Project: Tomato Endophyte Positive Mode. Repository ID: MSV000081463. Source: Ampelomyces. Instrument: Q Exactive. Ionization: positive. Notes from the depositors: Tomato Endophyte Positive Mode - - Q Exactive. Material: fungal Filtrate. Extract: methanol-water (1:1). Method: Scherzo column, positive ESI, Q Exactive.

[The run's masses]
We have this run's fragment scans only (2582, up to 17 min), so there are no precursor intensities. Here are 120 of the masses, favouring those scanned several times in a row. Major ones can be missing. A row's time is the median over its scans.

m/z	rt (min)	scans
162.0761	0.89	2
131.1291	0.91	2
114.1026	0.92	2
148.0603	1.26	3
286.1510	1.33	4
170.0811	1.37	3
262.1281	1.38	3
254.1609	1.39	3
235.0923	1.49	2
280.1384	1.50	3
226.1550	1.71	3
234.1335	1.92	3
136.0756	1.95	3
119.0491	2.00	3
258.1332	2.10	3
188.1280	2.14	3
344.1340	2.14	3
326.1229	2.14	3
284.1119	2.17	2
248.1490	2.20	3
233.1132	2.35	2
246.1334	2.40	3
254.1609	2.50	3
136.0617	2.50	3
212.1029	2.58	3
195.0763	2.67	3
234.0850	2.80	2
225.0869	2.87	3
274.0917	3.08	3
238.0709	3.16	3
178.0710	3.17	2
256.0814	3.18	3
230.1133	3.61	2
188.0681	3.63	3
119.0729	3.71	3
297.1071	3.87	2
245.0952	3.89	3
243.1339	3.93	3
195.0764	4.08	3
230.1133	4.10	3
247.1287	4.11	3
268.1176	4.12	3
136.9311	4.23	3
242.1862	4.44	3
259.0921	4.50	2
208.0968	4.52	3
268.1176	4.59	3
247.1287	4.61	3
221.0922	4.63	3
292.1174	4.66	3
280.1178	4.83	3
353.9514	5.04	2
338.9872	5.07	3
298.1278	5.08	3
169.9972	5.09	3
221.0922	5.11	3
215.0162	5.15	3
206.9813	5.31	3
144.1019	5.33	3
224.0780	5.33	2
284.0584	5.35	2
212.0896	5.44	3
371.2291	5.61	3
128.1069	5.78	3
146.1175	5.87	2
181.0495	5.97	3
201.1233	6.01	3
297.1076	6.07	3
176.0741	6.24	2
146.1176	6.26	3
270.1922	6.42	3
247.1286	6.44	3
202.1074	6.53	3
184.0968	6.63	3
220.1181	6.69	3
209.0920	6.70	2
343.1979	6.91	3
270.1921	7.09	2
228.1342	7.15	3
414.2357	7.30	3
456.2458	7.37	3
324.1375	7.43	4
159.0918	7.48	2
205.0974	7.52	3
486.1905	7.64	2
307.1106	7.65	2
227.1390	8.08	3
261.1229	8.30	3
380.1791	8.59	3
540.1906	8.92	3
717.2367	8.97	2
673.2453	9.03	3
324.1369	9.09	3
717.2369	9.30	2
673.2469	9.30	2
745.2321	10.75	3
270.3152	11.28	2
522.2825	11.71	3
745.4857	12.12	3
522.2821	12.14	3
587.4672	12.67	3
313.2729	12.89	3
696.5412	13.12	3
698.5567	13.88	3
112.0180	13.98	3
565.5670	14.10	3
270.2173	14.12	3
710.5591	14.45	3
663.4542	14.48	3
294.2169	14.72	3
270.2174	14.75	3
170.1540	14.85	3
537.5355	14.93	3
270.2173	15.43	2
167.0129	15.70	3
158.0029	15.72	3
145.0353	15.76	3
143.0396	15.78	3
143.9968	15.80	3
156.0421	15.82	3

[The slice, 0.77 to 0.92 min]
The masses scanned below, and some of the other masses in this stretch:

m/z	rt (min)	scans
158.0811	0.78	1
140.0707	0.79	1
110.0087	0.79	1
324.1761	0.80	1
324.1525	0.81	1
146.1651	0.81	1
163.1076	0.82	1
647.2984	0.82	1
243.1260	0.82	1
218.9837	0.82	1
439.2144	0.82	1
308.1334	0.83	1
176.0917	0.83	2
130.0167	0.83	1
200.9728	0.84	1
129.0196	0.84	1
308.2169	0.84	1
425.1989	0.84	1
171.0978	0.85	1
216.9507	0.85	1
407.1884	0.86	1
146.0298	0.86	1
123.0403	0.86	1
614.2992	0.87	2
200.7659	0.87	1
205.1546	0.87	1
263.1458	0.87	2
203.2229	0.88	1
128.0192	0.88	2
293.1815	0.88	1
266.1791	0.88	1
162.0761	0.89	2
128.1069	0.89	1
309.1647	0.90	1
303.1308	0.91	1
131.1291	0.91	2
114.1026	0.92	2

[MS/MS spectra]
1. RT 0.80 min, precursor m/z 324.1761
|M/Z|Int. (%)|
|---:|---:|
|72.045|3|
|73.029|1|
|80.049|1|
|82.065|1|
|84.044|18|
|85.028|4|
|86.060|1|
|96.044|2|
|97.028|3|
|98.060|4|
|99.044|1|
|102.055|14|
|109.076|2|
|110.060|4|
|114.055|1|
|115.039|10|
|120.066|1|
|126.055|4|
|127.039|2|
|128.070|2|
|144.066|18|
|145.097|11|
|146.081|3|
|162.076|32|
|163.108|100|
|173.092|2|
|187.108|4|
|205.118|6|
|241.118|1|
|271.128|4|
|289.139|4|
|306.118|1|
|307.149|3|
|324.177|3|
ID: Composition C12H26N3O7+; not identified further.
Assigned peaks: 84.044: C4H6NO+; 85.028: C4H5O2+; 102.055: C4H8NO2+; 110.060: C6H8NO+; 115.039: C5H7O3+; 126.055: C6H8NO2+; 144.066: C6H10NO3+; 145.097: C6H13N2O2+; 162.076: C6H12NO4+; 163.108: C6H15N2O3+; 205.118: C8H17N2O4+; 324.177: precursor

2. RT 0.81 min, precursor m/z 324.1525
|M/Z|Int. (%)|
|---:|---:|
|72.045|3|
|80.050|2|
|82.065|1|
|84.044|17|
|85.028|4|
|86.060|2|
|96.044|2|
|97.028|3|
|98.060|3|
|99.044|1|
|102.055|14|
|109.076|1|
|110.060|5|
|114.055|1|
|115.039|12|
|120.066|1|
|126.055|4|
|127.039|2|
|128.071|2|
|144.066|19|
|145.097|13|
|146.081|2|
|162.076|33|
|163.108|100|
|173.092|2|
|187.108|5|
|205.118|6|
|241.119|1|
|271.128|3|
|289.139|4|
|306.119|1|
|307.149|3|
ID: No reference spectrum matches. No confident formula. Fragments with one fitting formula: 163.108 C6H15N2O3+, 162.076 C6H12NO4+, 145.097 C6H13N2O2+, 144.066 C6H10NO3+, 115.039 C5H7O3+, 102.055 C4H8NO2+, 84.044 C4H6NO+.

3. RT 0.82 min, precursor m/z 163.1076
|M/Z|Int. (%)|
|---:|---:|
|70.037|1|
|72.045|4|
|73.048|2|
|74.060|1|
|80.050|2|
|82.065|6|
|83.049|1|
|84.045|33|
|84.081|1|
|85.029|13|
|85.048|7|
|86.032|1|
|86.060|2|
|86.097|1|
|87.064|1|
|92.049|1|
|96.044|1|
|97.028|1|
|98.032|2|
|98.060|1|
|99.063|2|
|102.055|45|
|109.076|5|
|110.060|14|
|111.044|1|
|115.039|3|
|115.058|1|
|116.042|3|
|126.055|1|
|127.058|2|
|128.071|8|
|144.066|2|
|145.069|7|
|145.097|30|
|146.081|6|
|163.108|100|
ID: Composition C6H15N2O3+; not identified further.
Assigned peaks: 72.045: C3H6NO+ (loss of C3H9NO2); 80.050: C5H6N+; 82.065: C5H8N+; 84.045: C4H6NO+; 85.029: C4H5O2+; 86.060: C4H8NO+ (loss of C2H7NO2); 102.055: C4H8NO2+ (loss of C2H7NO); 109.076: C6H9N2+ (loss of 3 H2O); 110.060: C6H8NO+ (loss of 2 H2O + NH3); 128.071: C6H10NO2+ (loss of H2O + NH3); 145.097: C6H13N2O2+ (loss of H2O); 146.081: C6H12NO3+ (loss of NH3); 163.108: precursor

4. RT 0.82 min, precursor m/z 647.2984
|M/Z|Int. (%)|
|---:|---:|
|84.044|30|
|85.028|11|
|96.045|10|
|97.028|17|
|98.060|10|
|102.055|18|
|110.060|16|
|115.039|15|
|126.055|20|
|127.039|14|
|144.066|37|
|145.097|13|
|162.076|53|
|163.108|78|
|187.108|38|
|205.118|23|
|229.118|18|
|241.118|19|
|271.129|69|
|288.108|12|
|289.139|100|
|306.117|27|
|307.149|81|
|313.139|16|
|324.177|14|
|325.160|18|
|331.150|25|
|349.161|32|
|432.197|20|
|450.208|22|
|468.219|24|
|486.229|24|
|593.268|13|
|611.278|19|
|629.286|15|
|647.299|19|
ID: Best ion formula, uncertain: C24H47N4O16+.
Assigned peaks: 84.044: C4H6NO+; 85.028: C4H5O2+; 96.045: C5H6NO+; 97.028: C5H5O2+; 98.060: C5H8NO+; 102.055: C4H8NO2+; 110.060: C6H8NO+; 115.039: C5H7O3+; 126.055: C6H8NO2+; 127.039: C6H7O3+; 144.066: C6H10NO3+; 145.097: C6H13N2O2+; 162.076: C6H12NO4+; 163.108: C6H15N2O3+; 187.108: C8H15N2O3+; 205.118: C8H17N2O4+; 229.118: C10H17N2O4+; 241.118: C11H17N2O4+; 271.129: C12H19N2O5+; 288.108: C12H18NO7+; 289.139: C12H21N2O6+; 313.139: C14H21N2O6+; 324.177: C12H26N3O7+; 331.150: C14H23N2O7+; 349.161: C14H25N2O8+; 432.197: C20H32O10+•; 450.208: C18H32N3O10+; 468.219: C18H34N3O11+; 486.229: C18H36N3O12+; 593.268: C24H41N4O13+ (loss of 3 H2O); 611.278: C24H43N4O14+ (loss of 2 H2O); 629.286: C24H45N4O15+ (loss of H2O); 647.299: precursor

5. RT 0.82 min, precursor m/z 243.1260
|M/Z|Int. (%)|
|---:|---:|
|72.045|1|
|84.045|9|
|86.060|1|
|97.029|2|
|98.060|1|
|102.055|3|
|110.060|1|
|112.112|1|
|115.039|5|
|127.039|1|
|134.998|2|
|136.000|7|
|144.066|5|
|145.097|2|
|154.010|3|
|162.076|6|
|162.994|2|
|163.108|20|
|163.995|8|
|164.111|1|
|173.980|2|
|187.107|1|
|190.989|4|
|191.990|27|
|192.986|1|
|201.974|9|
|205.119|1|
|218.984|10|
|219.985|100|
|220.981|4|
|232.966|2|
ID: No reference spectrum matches. No confident formula. Fragments with one fitting formula: 84.045 C4H6NO+.

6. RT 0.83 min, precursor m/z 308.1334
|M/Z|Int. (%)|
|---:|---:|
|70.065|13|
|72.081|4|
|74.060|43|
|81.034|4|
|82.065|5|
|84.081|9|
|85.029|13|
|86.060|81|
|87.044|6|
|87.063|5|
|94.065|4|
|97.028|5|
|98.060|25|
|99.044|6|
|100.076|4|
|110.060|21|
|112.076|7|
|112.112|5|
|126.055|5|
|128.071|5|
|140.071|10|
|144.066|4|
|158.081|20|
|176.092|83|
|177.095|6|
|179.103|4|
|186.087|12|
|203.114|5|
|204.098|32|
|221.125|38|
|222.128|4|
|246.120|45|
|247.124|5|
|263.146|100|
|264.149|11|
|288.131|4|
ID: Best ion formula, uncertain: C12H22NO8+. The call may need more than this one scan.
Assigned peaks: 70.065: C4H8N+; 74.060: C3H8NO+; 82.065: C5H8N+; 84.081: C5H10N+; 85.029: C4H5O2+; 86.060: C4H8NO+; 87.044: C4H7O2+; 97.028: C5H5O2+; 98.060: C5H8NO+; 99.044: C5H7O2+; 100.076: C5H10NO+; 110.060: C6H8NO+; 112.076: C6H10NO+; 112.112: C7H14N+; 126.055: C6H8NO2+; 128.071: C6H10NO2+; 140.071: C7H10NO2+; 144.066: C6H10NO3+; 158.081: C7H12NO3+; 176.092: C7H14NO4+

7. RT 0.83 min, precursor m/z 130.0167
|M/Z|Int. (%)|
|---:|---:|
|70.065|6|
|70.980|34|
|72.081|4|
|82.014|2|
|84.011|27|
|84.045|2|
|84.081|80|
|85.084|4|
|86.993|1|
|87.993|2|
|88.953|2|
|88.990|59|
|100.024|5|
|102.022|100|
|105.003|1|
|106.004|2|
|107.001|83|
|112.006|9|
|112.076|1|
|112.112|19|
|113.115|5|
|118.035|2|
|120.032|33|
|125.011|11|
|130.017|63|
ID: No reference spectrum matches. No confident formula. Mass differences fit CO to 102.022, CH2O2 to 84.011.

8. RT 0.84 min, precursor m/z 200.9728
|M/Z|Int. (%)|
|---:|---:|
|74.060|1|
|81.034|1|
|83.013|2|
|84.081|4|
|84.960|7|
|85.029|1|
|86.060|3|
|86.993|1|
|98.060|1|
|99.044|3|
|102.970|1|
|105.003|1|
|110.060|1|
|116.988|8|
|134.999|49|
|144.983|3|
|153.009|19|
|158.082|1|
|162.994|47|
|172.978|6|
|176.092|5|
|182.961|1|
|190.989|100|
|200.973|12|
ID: Probably not a sample metabolite as such: calcium adduct ion, CaC8H3NO3+.

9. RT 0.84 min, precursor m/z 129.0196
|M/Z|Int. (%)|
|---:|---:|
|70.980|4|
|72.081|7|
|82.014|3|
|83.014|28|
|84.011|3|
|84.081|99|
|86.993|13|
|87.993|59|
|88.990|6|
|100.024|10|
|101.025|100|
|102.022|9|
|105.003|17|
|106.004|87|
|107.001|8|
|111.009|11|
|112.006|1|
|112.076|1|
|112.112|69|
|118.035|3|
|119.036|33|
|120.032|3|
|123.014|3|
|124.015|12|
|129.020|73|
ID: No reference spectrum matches. No confident formula. Mass differences fit H2O to 111.009, CO to 101.025, CH2O2 to 83.014.

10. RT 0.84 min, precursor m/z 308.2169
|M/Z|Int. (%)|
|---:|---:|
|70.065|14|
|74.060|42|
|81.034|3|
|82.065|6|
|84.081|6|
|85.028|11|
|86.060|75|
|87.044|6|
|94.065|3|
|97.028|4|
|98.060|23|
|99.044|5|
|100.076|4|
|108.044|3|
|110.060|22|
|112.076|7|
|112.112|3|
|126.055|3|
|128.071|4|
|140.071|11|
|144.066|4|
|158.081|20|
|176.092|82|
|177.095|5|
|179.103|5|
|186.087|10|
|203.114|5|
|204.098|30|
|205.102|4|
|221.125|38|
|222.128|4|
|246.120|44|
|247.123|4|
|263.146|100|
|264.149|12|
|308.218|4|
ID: Best ion formula, uncertain: C13H30N3O5+. A better scan would help confirm this.
Assigned peaks: 70.065: C4H8N+; 74.060: C3H8NO+; 82.065: C5H8N+; 84.081: C5H10N+; 85.028: C4H5O2+; 86.060: C4H8NO+; 87.044: C4H7O2+; 98.060: C5H8NO+; 99.044: C5H7O2+; 110.060: C6H8NO+; 112.076: C6H10NO+; 128.071: C6H10NO2+; 140.071: C7H10NO2+; 158.081: C7H12NO3+; 176.092: C7H14NO4+; 179.103: C6H15N2O4+; 308.218: precursor

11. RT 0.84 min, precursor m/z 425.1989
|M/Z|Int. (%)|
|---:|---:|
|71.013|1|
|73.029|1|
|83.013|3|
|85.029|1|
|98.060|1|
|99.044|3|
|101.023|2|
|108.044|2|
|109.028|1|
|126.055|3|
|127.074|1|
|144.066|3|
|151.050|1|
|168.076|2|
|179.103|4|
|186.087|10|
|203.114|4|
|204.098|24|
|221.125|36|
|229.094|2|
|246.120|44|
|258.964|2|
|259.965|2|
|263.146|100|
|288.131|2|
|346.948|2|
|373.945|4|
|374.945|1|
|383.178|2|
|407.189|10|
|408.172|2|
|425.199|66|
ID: C14H29N6O9+; most likely C14H28N6O9 as [M+H]+. No structure assigned.
Assigned peaks: 186.087: C7H12N3O3+; 203.114: C7H15N4O3+; 204.098: C7H14N3O4+; 221.125: C7H17N4O4+; 246.120: C8H16N5O4+; 263.146: C8H19N6O4+; 407.189: C14H27N6O8+ (loss of H2O); 425.199: precursor

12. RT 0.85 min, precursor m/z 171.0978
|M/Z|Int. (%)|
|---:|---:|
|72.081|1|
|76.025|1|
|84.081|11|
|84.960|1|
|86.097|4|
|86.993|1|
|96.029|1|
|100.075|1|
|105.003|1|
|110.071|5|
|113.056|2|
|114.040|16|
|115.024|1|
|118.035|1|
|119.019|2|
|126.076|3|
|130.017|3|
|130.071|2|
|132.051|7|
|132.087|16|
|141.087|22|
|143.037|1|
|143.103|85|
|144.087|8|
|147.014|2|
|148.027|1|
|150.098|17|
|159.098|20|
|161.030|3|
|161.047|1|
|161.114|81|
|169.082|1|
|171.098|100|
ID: Probably not a sample metabolite as such: magnesium adduct ion, MgC6H15N2O2+.

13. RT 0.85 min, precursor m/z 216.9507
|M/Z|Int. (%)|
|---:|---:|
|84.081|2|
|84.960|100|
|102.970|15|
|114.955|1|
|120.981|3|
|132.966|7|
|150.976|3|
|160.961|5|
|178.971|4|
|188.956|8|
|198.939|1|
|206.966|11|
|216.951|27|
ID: Likely inorganic or metal-containing ion.

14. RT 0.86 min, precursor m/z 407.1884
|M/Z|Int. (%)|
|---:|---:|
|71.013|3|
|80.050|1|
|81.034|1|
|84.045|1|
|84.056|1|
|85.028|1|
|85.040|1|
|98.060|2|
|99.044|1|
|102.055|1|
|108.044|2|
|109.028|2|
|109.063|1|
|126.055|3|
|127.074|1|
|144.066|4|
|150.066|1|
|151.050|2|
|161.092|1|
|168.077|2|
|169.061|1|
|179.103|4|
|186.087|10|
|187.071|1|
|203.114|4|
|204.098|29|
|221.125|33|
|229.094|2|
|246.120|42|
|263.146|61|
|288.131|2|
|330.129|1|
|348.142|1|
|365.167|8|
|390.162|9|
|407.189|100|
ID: Elutes with scan 11, and together they fit one molecule, C14H28N6O9, as [M+H]+ there and [M+H-H2O]+ here. The ion is then C14H27N6O8+.
Assigned peaks: 71.013: C3H3O2+; 126.055: C6H8NO2+; 144.066: C6H10NO3+; 179.103: C6H15N2O4+; 186.087: C7H12N3O3+; 203.114: C7H15N4O3+; 204.098: C7H14N3O4+; 221.125: C7H17N4O4+; 229.094: C8H13N4O4+; 246.120: C8H16N5O4+; 263.146: C8H19N6O4+; 365.167: C13H25N4O8+ (loss of CH2N2); 390.162: C14H24N5O8+ (loss of NH3); 407.189: precursor

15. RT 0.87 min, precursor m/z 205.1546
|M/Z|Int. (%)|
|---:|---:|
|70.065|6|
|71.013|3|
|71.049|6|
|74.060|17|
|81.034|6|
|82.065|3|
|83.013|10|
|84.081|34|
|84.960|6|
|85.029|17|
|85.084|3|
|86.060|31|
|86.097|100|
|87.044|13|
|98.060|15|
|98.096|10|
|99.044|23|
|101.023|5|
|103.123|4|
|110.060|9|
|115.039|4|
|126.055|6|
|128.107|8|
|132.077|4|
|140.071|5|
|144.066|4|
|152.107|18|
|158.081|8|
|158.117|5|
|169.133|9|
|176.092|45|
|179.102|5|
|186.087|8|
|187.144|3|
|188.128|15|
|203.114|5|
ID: C9H21N2O3+; most likely C9H20N2O3 as [M+H]+. No structure assigned.
Assigned peaks: 70.065: C4H8N+; 71.049: C4H7O+; 74.060: C3H8NO+; 81.034: C5H5O+; 83.013: C4H3O2+; 84.081: C5H10N+; 85.029: C4H5O2+; 86.060: C4H8NO+; 86.097: C5H12N+; 87.044: C4H7O2+; 98.060: C5H8NO+; 98.096: C6H12N+; 99.044: C5H7O2+; 101.023: C4H5O3+; 103.123: C5H15N2+; 110.060: C6H8NO+; 128.107: C7H14NO+ (loss of C2H7NO2); 152.107: C9H14NO+ (loss of 2 H2O + NH3); 158.117: C8H16NO2+ (loss of CH5NO); 169.133: C9H17N2O+ (loss of 2 H2O); 188.128: C9H18NO3+ (loss of NH3)

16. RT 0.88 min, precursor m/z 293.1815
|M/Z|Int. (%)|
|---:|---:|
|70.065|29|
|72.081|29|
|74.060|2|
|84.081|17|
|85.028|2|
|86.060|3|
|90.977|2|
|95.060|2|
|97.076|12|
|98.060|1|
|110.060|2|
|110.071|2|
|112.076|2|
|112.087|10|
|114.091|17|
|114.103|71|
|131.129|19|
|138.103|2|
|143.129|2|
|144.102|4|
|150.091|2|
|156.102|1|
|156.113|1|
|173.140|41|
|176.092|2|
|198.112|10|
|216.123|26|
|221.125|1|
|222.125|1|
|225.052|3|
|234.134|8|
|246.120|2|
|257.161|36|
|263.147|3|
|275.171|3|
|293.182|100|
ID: C11H25N4O5+; most likely C11H24N4O5 as [M+H]+. No structure assigned.
Possible structures for C11H24N4O5 [M+H]+ (probability): NC(N)=NCCCCNCC(=O)C(O)C(O)C(O)CO (in silico), p=0.10; NC(N)=NCCCCNC(C=O)C(O)C(O)C(O)CO (in silico), p=0.05; NC(N)=NCCCCNCC1(O)OCC(O)C(O)C1O (in silico), p=0.03; other, p=0.82
Assigned peaks: 70.065: C4H8N+; 72.081: C4H10N+; 84.081: C5H10N+; 86.060: C4H8NO+; 97.076: C5H9N2+; 112.087: C5H10N3+; 114.091: C6H12NO+; 114.103: C5H12N3+; 131.129: C5H15N4+; 144.102: C7H14NO2+; 173.140: C7H17N4O+; 198.112: C10H16NO3+; 216.123: C10H18NO4+ (loss of CH7N3O); 234.134: C10H20NO5+ (loss of CH5N3); 257.161: C11H21N4O3+ (loss of 2 H2O); 275.171: C11H23N4O4+ (loss of H2O); 293.182: precursor

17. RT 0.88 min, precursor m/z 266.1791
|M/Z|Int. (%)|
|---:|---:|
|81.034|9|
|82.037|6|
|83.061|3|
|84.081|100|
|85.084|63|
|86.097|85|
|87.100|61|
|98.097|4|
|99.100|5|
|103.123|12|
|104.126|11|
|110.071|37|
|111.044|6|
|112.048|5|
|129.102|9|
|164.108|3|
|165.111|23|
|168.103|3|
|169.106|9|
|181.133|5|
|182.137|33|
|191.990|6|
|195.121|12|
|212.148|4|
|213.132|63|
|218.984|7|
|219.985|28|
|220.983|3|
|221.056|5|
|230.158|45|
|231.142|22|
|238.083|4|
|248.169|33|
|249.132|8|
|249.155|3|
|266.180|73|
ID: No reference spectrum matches. No confident formula. Mass differences fit H2O to 248.169, H2O + NH3 to 231.142, 2 H2O to 230.158, C6H10O5 to 104.126. Fragments with one fitting formula: 86.097 C5H12N+.

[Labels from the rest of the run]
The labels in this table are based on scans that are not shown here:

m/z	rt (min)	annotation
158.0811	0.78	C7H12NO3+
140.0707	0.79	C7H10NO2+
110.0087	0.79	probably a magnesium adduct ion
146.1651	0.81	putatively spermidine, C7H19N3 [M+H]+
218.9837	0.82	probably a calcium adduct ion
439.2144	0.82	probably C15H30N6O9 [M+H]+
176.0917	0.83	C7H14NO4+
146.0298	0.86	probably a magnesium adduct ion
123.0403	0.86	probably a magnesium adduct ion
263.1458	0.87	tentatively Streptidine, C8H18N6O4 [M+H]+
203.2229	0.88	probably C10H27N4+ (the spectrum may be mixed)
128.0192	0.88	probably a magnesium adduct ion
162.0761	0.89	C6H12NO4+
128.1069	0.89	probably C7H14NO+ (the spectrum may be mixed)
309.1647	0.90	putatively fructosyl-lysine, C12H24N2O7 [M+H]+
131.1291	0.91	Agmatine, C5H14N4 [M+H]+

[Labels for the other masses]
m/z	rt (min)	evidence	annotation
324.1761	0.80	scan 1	C12H26N3O7+
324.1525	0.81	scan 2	unassigned
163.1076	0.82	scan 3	C6H15N2O3+
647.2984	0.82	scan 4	tentatively C24H47N4O16+
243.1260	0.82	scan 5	unassigned
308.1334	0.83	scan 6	tentatively C12H22NO8+
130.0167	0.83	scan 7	unassigned
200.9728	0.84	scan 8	probably a calcium adduct ion
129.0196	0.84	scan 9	unassigned
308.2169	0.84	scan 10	tentatively C13H30N3O5+
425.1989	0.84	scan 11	probably C14H28N6O9 [M+H]+
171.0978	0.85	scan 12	probably a magnesium adduct ion
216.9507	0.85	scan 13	probably an inorganic or metal-containing ion
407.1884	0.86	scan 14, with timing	probably [M+H-H2O]+ of the molecule that gives 425.1989 (C14H28N6O9)
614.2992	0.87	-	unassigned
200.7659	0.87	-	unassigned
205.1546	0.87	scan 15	probably C9H20N2O3 [M+H]+
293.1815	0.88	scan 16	probably C11H24N4O5 [M+H]+
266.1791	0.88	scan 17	unassigned
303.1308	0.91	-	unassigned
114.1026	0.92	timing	probably [M+H-NH3]+ of the molecule that gives 131.1291 (Agmatine)

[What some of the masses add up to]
- At 0.84 min, 2 masses probably come from one molecule, C14H28N6O9: 425.1989 [M+H]+ and 407.1884 [M+H-H2O]+.
- At 0.91 min, 2 masses probably come from one molecule, Agmatine (C5H14N4): 131.1291 [M+H]+ and 114.1026 [M+H-NH3]+.